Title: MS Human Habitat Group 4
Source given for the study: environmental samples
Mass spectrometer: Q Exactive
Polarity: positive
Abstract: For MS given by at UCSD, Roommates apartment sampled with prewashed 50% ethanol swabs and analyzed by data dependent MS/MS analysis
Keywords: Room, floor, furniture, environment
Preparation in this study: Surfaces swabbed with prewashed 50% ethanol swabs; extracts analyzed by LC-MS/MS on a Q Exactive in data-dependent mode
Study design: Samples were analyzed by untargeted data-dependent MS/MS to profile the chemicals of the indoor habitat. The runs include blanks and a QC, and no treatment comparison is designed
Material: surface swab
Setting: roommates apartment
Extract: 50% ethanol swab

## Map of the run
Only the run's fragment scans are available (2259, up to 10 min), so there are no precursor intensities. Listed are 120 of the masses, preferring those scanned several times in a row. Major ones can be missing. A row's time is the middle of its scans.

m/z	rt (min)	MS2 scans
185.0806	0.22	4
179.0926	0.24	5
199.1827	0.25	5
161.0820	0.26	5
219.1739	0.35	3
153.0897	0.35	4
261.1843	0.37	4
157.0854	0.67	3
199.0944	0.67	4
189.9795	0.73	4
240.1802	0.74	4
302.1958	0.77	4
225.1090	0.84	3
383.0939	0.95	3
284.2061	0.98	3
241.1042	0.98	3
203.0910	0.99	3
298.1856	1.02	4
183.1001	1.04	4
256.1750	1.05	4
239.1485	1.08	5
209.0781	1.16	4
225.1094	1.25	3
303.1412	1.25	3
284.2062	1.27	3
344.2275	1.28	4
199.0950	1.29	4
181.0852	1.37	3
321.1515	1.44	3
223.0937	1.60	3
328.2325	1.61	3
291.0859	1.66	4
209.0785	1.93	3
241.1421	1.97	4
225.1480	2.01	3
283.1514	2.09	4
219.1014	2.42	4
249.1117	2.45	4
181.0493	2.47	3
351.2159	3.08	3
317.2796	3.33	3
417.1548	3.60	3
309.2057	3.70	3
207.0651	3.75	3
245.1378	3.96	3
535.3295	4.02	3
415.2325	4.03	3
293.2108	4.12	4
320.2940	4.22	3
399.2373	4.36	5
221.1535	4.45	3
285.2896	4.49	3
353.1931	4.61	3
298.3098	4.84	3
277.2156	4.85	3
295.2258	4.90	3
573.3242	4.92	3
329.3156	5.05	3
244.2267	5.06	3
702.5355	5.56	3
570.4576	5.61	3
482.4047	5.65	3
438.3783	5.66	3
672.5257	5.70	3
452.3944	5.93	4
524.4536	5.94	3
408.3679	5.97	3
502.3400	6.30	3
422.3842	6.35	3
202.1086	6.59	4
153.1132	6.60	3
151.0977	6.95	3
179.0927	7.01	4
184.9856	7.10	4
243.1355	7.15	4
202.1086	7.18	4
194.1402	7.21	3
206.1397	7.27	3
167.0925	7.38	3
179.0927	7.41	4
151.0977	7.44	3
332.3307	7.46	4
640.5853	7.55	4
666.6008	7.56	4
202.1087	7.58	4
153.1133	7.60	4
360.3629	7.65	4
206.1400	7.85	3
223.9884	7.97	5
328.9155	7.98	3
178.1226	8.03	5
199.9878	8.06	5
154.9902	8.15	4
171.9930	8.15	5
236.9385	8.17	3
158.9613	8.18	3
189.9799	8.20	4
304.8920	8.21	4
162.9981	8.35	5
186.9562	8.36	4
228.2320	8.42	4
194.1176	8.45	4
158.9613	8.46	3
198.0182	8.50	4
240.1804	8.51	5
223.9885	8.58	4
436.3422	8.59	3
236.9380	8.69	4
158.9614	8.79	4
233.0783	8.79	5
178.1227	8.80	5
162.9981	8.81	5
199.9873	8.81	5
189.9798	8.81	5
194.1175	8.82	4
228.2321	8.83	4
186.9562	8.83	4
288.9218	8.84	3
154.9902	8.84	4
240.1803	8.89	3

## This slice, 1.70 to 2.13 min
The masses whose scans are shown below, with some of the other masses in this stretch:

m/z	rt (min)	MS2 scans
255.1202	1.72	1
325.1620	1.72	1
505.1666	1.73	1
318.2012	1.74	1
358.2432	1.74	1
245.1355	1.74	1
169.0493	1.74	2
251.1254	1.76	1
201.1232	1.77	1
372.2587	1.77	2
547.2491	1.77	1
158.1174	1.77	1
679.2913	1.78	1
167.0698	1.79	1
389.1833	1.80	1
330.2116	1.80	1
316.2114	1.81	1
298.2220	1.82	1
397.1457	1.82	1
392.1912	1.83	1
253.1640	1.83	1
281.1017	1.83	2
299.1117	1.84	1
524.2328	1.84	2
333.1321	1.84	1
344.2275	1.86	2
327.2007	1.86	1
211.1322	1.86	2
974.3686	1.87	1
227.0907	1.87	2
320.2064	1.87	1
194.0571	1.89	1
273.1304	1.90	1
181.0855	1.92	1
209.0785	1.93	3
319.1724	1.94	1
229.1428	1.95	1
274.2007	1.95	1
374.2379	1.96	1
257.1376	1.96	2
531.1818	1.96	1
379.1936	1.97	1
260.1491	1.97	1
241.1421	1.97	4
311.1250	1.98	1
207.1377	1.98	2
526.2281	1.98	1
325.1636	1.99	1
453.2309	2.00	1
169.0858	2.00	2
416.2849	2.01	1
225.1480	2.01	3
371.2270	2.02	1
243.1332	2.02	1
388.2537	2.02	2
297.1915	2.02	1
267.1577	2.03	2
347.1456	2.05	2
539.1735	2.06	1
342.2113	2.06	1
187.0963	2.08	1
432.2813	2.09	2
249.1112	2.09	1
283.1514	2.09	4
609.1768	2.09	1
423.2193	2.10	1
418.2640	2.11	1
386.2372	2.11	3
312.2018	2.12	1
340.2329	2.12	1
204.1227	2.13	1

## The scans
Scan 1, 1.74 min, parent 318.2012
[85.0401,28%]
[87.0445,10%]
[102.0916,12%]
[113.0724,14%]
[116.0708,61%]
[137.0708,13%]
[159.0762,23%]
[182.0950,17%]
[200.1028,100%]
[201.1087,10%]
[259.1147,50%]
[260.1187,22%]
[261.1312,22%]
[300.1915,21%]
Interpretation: Tentative composition C14H28N3O5+.
Peak assignments:
  300.1915 = C14H26N3O4+ loss of H2O
  200.1028 = C8H14N3O3+
  182.0950 = C10H14O3+•
  159.0762 = C6H11N2O3+
  137.0708 = C7H9N2O+
  116.0708 = C5H10NO2+
  102.0916 = C5H12NO+
  87.0445 = C4H7O2+
  85.0401 = C3H5N2O+

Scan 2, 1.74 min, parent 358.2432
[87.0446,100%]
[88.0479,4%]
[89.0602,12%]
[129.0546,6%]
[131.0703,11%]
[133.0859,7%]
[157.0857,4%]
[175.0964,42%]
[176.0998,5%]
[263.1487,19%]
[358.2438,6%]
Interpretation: Tentative composition C15H36NO8+. Another ion of the same compound would help confirm this.
Peak assignments:
  358.2438 = precursor
  263.1487 = C12H23O6+
  175.0964 = C8H15O4+
  157.0857 = C8H13O3+
  133.0859 = C6H13O3+
  131.0703 = C6H11O3+
  129.0546 = C6H9O3+
  89.0602 = C4H9O2+
  87.0446 = C4H7O2+

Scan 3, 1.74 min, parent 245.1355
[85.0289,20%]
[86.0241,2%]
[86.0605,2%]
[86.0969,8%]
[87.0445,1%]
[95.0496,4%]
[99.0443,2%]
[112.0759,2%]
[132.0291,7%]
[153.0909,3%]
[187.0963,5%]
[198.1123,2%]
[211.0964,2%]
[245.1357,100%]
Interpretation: No confident formula. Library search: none.

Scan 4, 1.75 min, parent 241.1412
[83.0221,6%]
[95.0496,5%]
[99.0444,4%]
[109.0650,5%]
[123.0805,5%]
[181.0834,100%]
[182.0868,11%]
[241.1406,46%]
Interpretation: Tentative composition C11H22NaO4+.
Chance of each structure for C11H22O4 [M+Na]+:
  4-methoxy-2,4-dimethyl-6-propan-2-yloxyoxan-3-ol, COC1(C)CC(OC(C)C)OC(C)C1O (0.05)
  2-(hydroxymethyl)-4,5-dimethyl-6-propan-2-yloxyoxan-3-ol, CC(C)OC1OC(CO)C(O)C(C)C1C (0.05)
  something else (0.90)
Peak assignments:
  241.1406 = precursor
  181.0834 = C8H14NaO3+ loss of C3H8O
  123.0805 = C8H11O+
  109.0650 = C7H9O+
  99.0444 = C5H7O2+
  95.0496 = C6H7O+

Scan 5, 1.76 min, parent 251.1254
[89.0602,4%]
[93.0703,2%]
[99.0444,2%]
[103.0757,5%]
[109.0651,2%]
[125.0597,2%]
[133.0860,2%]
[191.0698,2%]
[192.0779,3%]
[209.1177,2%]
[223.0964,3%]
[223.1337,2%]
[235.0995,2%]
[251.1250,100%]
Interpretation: C12H20NaO4+; most likely C12H20O4 as [M+Na]+. No structure assigned. A better scan would help confirm this.
Peak assignments:
  251.1250 = precursor
  209.1177 = C12H17O3+
  133.0860 = C6H13O3+
  125.0597 = C7H9O2+
  109.0651 = C7H9O+
  103.0757 = C5H11O2+
  99.0444 = C5H7O2+
  93.0703 = C7H9+
  89.0602 = C4H9O2+

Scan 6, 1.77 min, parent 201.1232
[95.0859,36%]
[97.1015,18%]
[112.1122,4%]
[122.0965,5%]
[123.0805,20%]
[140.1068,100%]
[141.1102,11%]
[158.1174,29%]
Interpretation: Tentative composition C9H17N2O3+. The call may need more than this one scan.
Peak assignments:
  158.1174 = C8H16NO2+ loss of HNCO
  140.1068 = C8H14NO+ loss of CH3NO2
  123.0805 = C8H11O+ loss of CH6N2O2
  122.0965 = C8H12N+ loss of CH5NO3
  112.1122 = C7H14N+ loss of C2H3NO3
  97.1015 = C7H13+
  95.0859 = C7H11+

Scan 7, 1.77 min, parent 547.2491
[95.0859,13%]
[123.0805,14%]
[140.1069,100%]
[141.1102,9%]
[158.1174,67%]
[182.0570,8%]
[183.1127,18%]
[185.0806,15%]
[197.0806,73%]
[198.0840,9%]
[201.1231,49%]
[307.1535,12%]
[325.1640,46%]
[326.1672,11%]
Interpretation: Fragments with one fitting formula: 123.0805 C8H11O+, 95.0859 C7H11+. No confident formula. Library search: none.

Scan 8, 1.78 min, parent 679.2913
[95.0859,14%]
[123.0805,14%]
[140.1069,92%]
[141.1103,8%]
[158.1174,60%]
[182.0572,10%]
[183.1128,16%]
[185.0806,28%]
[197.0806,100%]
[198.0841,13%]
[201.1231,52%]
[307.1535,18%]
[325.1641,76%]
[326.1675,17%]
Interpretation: Fragments with one fitting formula: 123.0805 C8H11O+, 95.0859 C7H11+. No confident formula. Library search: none.

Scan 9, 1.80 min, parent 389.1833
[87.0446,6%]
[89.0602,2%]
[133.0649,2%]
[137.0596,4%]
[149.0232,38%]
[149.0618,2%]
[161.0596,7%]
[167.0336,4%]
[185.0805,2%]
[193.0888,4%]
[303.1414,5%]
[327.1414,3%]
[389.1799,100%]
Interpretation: Fragments with one fitting formula: 89.0602 C4H9O2+, 87.0446 C4H7O2+. No confident formula. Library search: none.

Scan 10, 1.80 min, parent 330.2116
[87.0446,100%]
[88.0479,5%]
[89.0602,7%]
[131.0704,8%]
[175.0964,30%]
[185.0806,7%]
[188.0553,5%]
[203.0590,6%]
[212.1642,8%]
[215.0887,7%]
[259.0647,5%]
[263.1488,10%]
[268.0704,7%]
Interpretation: Fragments with one fitting formula: 131.0704 C6H11O3+, 89.0602 C4H9O2+, 87.0446 C4H7O2+. No confident formula. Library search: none.

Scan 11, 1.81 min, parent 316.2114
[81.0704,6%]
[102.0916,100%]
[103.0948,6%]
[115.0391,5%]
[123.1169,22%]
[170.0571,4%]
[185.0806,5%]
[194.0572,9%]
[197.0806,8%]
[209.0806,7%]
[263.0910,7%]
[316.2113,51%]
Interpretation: C16H30NO5+; most likely C16H29NO5 as [M+H]+. No structure assigned. A better scan would help confirm this.
Chance of each structure for C16H29NO5 [M+H]+:
  COC(=O)CCC(=O)OCCN1C(C)(C)CC(O)CC1(C)C (0.09)
  CC1(C)CC(OC(=O)CCCC(=O)O)CC(C)(C)N1CCO (in silico) (0.03)
  something else (0.88)
Peak assignments:
  316.2113 = precursor
  185.0806 = C9H13O4+
  123.1169 = C9H15+
  115.0391 = C5H7O3+
  102.0916 = C5H12NO+
  81.0704 = C6H9+

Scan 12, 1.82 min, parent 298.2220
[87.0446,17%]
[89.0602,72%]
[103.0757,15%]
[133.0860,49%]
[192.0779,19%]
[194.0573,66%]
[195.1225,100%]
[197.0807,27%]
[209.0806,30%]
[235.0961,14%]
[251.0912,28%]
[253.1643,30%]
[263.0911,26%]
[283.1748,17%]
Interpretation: C13H32NO6+; most likely C13H28O6 as [M+NH4]+. No structure assigned. Some main peaks are unassigned, so the spectrum may be mixed.

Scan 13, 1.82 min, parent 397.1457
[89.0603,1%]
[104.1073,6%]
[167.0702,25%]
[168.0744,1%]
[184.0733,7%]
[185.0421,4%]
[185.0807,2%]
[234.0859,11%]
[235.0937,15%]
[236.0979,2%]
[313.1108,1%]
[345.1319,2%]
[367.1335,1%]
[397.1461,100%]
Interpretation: C17H26NaO9+; most likely C17H26O9 as [M+Na]+. No structure assigned.
Chance of each structure for C17H26O9 [M+Na]+:
  Dihydrosyringin, COc1cc(CCCO)cc(OC)c1OC1OC(CO)C(O)C(O)C1O (0.25)
  something else (0.75)
Peak assignments:
  397.1461 = precursor
  235.0937 = C11H16NaO4+
  234.0859 = C11H15NaO4+•
  185.0807 = C9H13O4+
  185.0421 = C6H10NaO5+
  167.0702 = C9H11O3+
  89.0603 = C4H9O2+

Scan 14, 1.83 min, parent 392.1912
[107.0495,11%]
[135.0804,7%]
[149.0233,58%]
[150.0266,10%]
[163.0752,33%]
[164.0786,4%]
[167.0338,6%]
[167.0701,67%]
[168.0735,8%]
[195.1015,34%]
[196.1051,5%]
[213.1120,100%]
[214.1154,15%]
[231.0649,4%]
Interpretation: Appears at about the same time as scan 13, and the two masses fit one molecule, C17H26O9, as [M+Na]+ there and [M+NH4]+ here. Tentatively Dihydrosyringin, COc1cc(CCCO)cc(OC)c1OC1OC(CO)C(O)C(O)C1O or a related isomer (C17H26O9, [M+NH4]+).
Peak assignments:
  213.1120 = C11H17O4+
  195.1015 = C11H15O3+
  167.0701 = C9H11O3+
  167.0338 = C8H7O4+
  163.0752 = C10H11O2+
  149.0233 = C8H5O3+
  135.0804 = C9H11O+
  107.0495 = C7H7O+

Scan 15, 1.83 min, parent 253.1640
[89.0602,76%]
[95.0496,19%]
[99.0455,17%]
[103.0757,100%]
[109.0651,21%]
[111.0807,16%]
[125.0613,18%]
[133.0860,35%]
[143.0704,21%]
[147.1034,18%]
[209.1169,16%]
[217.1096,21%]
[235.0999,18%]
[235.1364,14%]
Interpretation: C11H25O6+; most likely C11H24O6 as [M+H]+. No structure assigned. Class: Organooxygen compounds. A better scan would help confirm this.
Peak assignments:
  133.0860 = C6H13O3+
  111.0807 = C7H11O+
  109.0651 = C7H9O+
  103.0757 = C5H11O2+
  95.0496 = C6H7O+
  89.0602 = C4H9O2+

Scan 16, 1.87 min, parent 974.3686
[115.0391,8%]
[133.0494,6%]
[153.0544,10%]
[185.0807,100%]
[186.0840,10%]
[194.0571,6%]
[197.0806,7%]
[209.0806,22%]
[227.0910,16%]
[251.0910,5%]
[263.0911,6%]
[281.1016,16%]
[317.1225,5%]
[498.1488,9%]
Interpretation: Tentative composition C40H64NO26+.
Peak assignments:
  498.1488 = C36H20NO2+
  317.1225 = C14H21O8+
  281.1016 = C14H17O6+
  263.0911 = C14H15O5+
  251.0910 = C13H15O5+
  227.0910 = C11H15O5+
  209.0806 = C11H13O4+
  197.0806 = C10H13O4+
  185.0807 = C9H13O4+
  153.0544 = C8H9O3+
  133.0494 = C5H9O4+
  115.0391 = C5H7O3+

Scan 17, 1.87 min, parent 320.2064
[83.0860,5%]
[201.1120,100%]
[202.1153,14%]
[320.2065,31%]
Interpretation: Tentative composition C15H30NO6+. Another ion of the same compound would help confirm this.
Peak assignments:
  320.2065 = precursor
  201.1120 = C10H17O4+
  83.0860 = C6H11+

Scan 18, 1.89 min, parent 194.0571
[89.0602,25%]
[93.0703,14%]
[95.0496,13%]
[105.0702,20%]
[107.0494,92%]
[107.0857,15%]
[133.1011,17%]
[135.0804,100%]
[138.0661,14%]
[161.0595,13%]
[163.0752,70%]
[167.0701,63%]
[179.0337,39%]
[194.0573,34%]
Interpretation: Fragments with one fitting formula: 138.0661 C6H8N3O+, 95.0496 C6H7O+, 89.0602 C4H9O2+. No confident formula. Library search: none.

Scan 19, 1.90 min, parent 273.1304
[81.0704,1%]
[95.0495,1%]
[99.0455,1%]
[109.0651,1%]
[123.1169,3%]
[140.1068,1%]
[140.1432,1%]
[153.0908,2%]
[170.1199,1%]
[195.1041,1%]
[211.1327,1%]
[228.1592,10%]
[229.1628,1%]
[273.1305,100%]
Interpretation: Fragments with one fitting formula: 123.1169 C9H15+, 109.0651 C7H9O+, 95.0495 C6H7O+, 81.0704 C6H9+. No confident formula. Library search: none.

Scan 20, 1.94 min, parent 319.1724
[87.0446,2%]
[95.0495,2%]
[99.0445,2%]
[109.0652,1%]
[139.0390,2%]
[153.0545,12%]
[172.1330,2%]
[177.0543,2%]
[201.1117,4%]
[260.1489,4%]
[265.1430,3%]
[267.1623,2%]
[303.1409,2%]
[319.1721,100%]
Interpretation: Tentative composition C13H28NaO7+. Another ion of the same compound would help confirm this.
Peak assignments:
  319.1721 = precursor
  303.1409 = C12H24NaO7+ loss of CH4
  201.1117 = C10H17O4+
  153.0545 = C8H9O3+
  139.0390 = C7H7O3+
  109.0652 = C7H9O+
  99.0445 = C5H7O2+
  95.0495 = C6H7O+
  87.0446 = C4H7O2+

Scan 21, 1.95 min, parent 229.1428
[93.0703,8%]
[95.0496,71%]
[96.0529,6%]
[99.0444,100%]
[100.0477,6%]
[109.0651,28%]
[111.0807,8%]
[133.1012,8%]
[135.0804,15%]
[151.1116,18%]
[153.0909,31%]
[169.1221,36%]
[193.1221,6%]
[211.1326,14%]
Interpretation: C12H21O4+; most likely C12H20O4 as [M+H]+. No structure assigned.
Peak assignments:
  211.1326 = C12H19O3+ loss of H2O
  193.1221 = C12H17O2+ loss of 2 H2O
  169.1221 = C10H17O2+ loss of C2H4O2
  153.0909 = C9H13O2+ loss of C3H8O2
  151.1116 = C10H15O+ loss of C2H6O3
  135.0804 = C9H11O+
  133.1012 = C10H13+
  111.0807 = C7H11O+
  109.0651 = C7H9O+
  99.0444 = C5H7O2+
  95.0496 = C6H7O+
  93.0703 = C7H9+

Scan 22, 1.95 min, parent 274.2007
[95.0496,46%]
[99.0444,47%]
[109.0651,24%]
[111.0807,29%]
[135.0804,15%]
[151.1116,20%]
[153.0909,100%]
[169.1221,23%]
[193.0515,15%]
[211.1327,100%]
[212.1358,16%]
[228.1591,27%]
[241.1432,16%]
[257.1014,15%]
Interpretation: Tentative composition C14H28NO4+.

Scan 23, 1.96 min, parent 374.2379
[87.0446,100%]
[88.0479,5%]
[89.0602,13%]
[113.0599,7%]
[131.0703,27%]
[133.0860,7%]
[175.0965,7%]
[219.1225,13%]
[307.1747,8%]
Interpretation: Tentative composition C15H36NO9+.
Chance of each structure for C15H32O9 [M+NH4]+:
  COC(O)COCCOCCOCCOCCOCCOCCO (0.41)
  something else (0.59)
Peak assignments:
  307.1747 = C14H27O7+
  175.0965 = C8H15O4+
  133.0860 = C6H13O3+
  131.0703 = C6H11O3+
  113.0599 = C6H9O2+
  89.0602 = C4H9O2+
  87.0446 = C4H7O2+

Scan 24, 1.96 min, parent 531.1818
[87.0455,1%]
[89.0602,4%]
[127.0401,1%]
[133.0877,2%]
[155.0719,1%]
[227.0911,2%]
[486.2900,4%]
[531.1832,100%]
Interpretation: Ion formula C25H32NaO11+; adduct and structure open. Another ion of the same compound would help confirm this.

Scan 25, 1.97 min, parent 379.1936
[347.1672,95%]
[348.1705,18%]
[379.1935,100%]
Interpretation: Tentative composition C22H24FN4O+.
Peak assignments:
  379.1935 = precursor
  347.1672 = C21H20FN4+ loss of CH4O

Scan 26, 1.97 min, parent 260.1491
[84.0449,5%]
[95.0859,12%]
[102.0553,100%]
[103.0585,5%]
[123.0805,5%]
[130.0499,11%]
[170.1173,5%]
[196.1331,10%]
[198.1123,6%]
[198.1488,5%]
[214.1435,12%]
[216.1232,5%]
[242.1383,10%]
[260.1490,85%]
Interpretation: Ion formula C12H22NO5+; adduct and structure open.
Peak assignments:
  260.1490 = precursor
  242.1383 = C12H20NO4+ loss of H2O
  216.1232 = C10H18NO4+ loss of C2H4O
  214.1435 = C11H20NO3+ loss of CH2O2
  198.1488 = C11H20NO2+ loss of CH2O3
  198.1123 = C10H16NO3+ loss of C2H6O2
  196.1331 = C11H18NO2+ loss of CH2O2 + H2O
  170.1173 = C9H16NO2+ loss of C3H6O3
  130.0499 = C5H8NO3+
  123.0805 = C8H11O+
  102.0553 = C4H8NO2+
  95.0859 = C7H11+
  84.0449 = C4H6NO+

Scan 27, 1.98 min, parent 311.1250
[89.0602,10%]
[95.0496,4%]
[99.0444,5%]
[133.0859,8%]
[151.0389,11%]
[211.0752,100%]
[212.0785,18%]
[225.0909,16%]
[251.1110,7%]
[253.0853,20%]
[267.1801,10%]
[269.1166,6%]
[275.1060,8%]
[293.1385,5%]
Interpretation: Fragments with one fitting formula: 133.0859 C6H13O3+, 89.0602 C4H9O2+. Ranked ion formulas (unconfirmed): C17H20NaO4+, score 0.21. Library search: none.

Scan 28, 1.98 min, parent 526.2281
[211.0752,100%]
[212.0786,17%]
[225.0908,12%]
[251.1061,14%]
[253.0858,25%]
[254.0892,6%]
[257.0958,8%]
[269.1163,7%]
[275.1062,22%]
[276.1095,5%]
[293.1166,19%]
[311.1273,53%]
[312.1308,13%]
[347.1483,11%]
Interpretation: C25H36NO11+; most likely C25H32O11 as [M+NH4]+. No structure assigned.
Peak assignments:
  347.1483 = C19H23O6+
  275.1062 = C19H15O2+
  257.0958 = C19H13O+
  253.0858 = C16H13O3+
  251.1061 = C17H15O2+
  225.0908 = C15H13O2+
  211.0752 = C14H11O2+

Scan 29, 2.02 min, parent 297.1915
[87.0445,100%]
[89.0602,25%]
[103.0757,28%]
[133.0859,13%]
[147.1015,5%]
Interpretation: Tentatively hexaethylene glycol monomethyl ether, COCCOCCOCCOCCOCCOCCO (C13H28O7, [M+H]+).
Chance of each structure for C13H28O7 [M+H]+:
  hexaethylene glycol monomethyl ether, COCCOCCOCCOCCOCCOCCO (0.59)
  something else (0.41)
Peak assignments:
  147.1015 = C7H15O3+
  133.0859 = C6H13O3+
  103.0757 = C5H11O2+
  89.0602 = C4H9O2+
  87.0445 = C4H7O2+

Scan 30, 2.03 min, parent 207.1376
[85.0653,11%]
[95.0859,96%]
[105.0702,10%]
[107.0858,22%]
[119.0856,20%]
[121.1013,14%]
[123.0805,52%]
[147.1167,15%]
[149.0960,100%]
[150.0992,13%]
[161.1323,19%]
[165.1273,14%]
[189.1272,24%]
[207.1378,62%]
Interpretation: Ion formula C13H19O2+; adduct and structure open.
Peak assignments:
  207.1378 = precursor
  189.1272 = C13H17O+ loss of H2O
  165.1273 = C11H17O+ loss of C2H2O
  161.1323 = C12H17+ loss of CH2O2
  149.0960 = C10H13O+ loss of C3H6O
  147.1167 = C11H15+ loss of C2H4O2
  123.0805 = C8H11O+ loss of C5H8O
  121.1013 = C9H13+ loss of C4H6O2
  119.0856 = C9H11+ loss of C4H8O2
  107.0858 = C8H11+
  105.0702 = C8H9+
  95.0859 = C7H11+
  85.0653 = C5H9O+

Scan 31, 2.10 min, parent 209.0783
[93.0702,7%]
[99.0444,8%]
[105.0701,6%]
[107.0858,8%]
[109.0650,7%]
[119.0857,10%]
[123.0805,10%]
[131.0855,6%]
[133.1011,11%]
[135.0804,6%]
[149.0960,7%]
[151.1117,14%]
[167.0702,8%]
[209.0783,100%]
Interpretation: Fragments with one fitting formula: 123.0805 C8H11O+, 109.0650 C7H9O+, 107.0858 C8H11+, 99.0444 C5H7O2+, 93.0702 C7H9+. No confident formula. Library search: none.

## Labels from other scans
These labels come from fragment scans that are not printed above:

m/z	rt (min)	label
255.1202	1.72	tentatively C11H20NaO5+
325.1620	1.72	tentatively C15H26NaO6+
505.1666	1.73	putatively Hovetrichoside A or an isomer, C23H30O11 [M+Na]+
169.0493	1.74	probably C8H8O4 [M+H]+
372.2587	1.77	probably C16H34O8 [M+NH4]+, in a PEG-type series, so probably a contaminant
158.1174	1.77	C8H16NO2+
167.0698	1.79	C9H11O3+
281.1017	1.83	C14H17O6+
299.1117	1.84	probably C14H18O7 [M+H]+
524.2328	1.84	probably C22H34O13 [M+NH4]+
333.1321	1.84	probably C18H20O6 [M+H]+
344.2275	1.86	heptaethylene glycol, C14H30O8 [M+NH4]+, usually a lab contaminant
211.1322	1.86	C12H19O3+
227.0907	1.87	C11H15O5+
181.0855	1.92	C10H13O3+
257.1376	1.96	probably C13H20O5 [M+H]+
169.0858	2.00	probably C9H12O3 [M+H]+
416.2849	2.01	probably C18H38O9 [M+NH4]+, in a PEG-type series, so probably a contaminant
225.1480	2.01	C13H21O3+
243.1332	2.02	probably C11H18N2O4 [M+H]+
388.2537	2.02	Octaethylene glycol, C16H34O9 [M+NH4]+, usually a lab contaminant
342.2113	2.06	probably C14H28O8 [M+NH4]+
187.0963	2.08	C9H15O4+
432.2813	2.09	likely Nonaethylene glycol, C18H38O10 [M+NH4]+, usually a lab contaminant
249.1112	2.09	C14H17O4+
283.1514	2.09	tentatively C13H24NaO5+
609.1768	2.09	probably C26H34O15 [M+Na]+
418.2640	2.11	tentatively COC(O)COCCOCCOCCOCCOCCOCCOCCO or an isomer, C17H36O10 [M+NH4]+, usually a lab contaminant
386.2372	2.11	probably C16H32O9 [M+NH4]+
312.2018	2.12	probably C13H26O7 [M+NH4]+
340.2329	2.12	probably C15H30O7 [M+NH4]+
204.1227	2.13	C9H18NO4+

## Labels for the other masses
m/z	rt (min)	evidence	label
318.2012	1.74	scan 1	tentatively C14H28N3O5+
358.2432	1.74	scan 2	tentatively C15H36NO8+, in a PEG-type series, so probably a contaminant
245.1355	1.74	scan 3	unlabelled
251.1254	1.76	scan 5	probably C12H20O4 [M+Na]+
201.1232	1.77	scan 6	tentatively C9H17N2O3+
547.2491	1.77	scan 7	unlabelled
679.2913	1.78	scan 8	unlabelled
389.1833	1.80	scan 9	unlabelled
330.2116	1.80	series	probably an ethoxylated polymer, in a series 44.026 Da apart in neutral mass
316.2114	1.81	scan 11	probably C16H29NO5 [M+H]+
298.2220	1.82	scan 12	probably C13H28O6 [M+NH4]+ (the spectrum may be mixed)
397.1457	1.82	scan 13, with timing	probably [M+Na]+ of the molecule that gives 392.1912 (tentatively Dihydrosyringin or an isomer)
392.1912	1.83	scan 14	tentatively Dihydrosyringin or an isomer, C17H26O9 [M+NH4]+
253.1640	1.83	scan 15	probably C11H24O6 [M+H]+
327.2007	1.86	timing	probably [M+H]+ of the molecule that gives 344.2275 (heptaethylene glycol), usually a lab contaminant
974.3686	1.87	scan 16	tentatively C40H64NO26+
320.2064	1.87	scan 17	tentatively C15H30NO6+
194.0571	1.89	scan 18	unlabelled
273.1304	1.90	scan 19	unlabelled
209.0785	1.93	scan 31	unlabelled
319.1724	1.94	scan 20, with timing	probably [M+Na]+ of the molecule that gives 297.1915 (tentatively hexaethylene glycol monomethyl ether), usually a lab contaminant
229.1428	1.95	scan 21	probably C12H20O4 [M+H]+
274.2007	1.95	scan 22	tentatively C14H28NO4+
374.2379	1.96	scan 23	tentatively C15H36NO9+, in a PEG-type series, so probably a contaminant
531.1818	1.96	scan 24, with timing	probably [M+Na]+ of the molecule that gives 526.2281 (C25H32O11)
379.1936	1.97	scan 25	tentatively C22H24FN4O+
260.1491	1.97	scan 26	C12H22NO5+
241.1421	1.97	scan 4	tentatively C11H22NaO4+
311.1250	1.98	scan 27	unlabelled
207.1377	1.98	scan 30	C13H19O2+
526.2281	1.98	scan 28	probably C25H32O11 [M+NH4]+
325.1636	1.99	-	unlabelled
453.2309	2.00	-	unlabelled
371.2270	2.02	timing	probably [M+H]+ of the molecule that gives 388.2537 (Octaethylene glycol), usually a lab contaminant
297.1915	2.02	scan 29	tentatively hexaethylene glycol monomethyl ether, C13H28O7 [M+H]+, usually a lab contaminant
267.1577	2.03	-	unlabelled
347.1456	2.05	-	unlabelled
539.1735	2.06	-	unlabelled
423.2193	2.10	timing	probably [M+Na]+ of the molecule that gives 418.2640 (tentatively COC(O)COCCOCCOCCOCCOCCOCCOCCO or an isomer), usually a lab contaminant

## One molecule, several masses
- At 1.83 min, 2 masses probably come from one molecule, tentatively Dihydrosyringin or an isomer (C17H26O9): 392.1912 [M+NH4]+ and 397.1457 [M+Na]+.
- At 1.86 min, 2 masses probably come from one molecule, heptaethylene glycol (C14H30O8), usually a lab contaminant: 344.2275 [M+NH4]+ and 327.2007 [M+H]+.
- At 1.98 min, 2 masses probably come from one molecule, C25H32O11: 526.2281 [M+NH4]+ and 531.1818 [M+Na]+.
- At 2.02 min, 2 masses probably come from one molecule, Octaethylene glycol (C16H34O9), usually a lab contaminant: 388.2537 [M+NH4]+ and 371.2270 [M+H]+.
- At 2.02 min, 2 masses probably come from one molecule, tentatively hexaethylene glycol monomethyl ether (C13H28O7), usually a lab contaminant: 297.1915 [M+H]+ and 319.1724 [M+Na]+.
- At 2.11 min, 2 masses probably come from one molecule, tentatively COC(O)COCCOCCOCCOCCOCCOCCOCCO or an isomer (C17H36O10), usually a lab contaminant: 418.2640 [M+NH4]+ and 423.2193 [M+Na]+.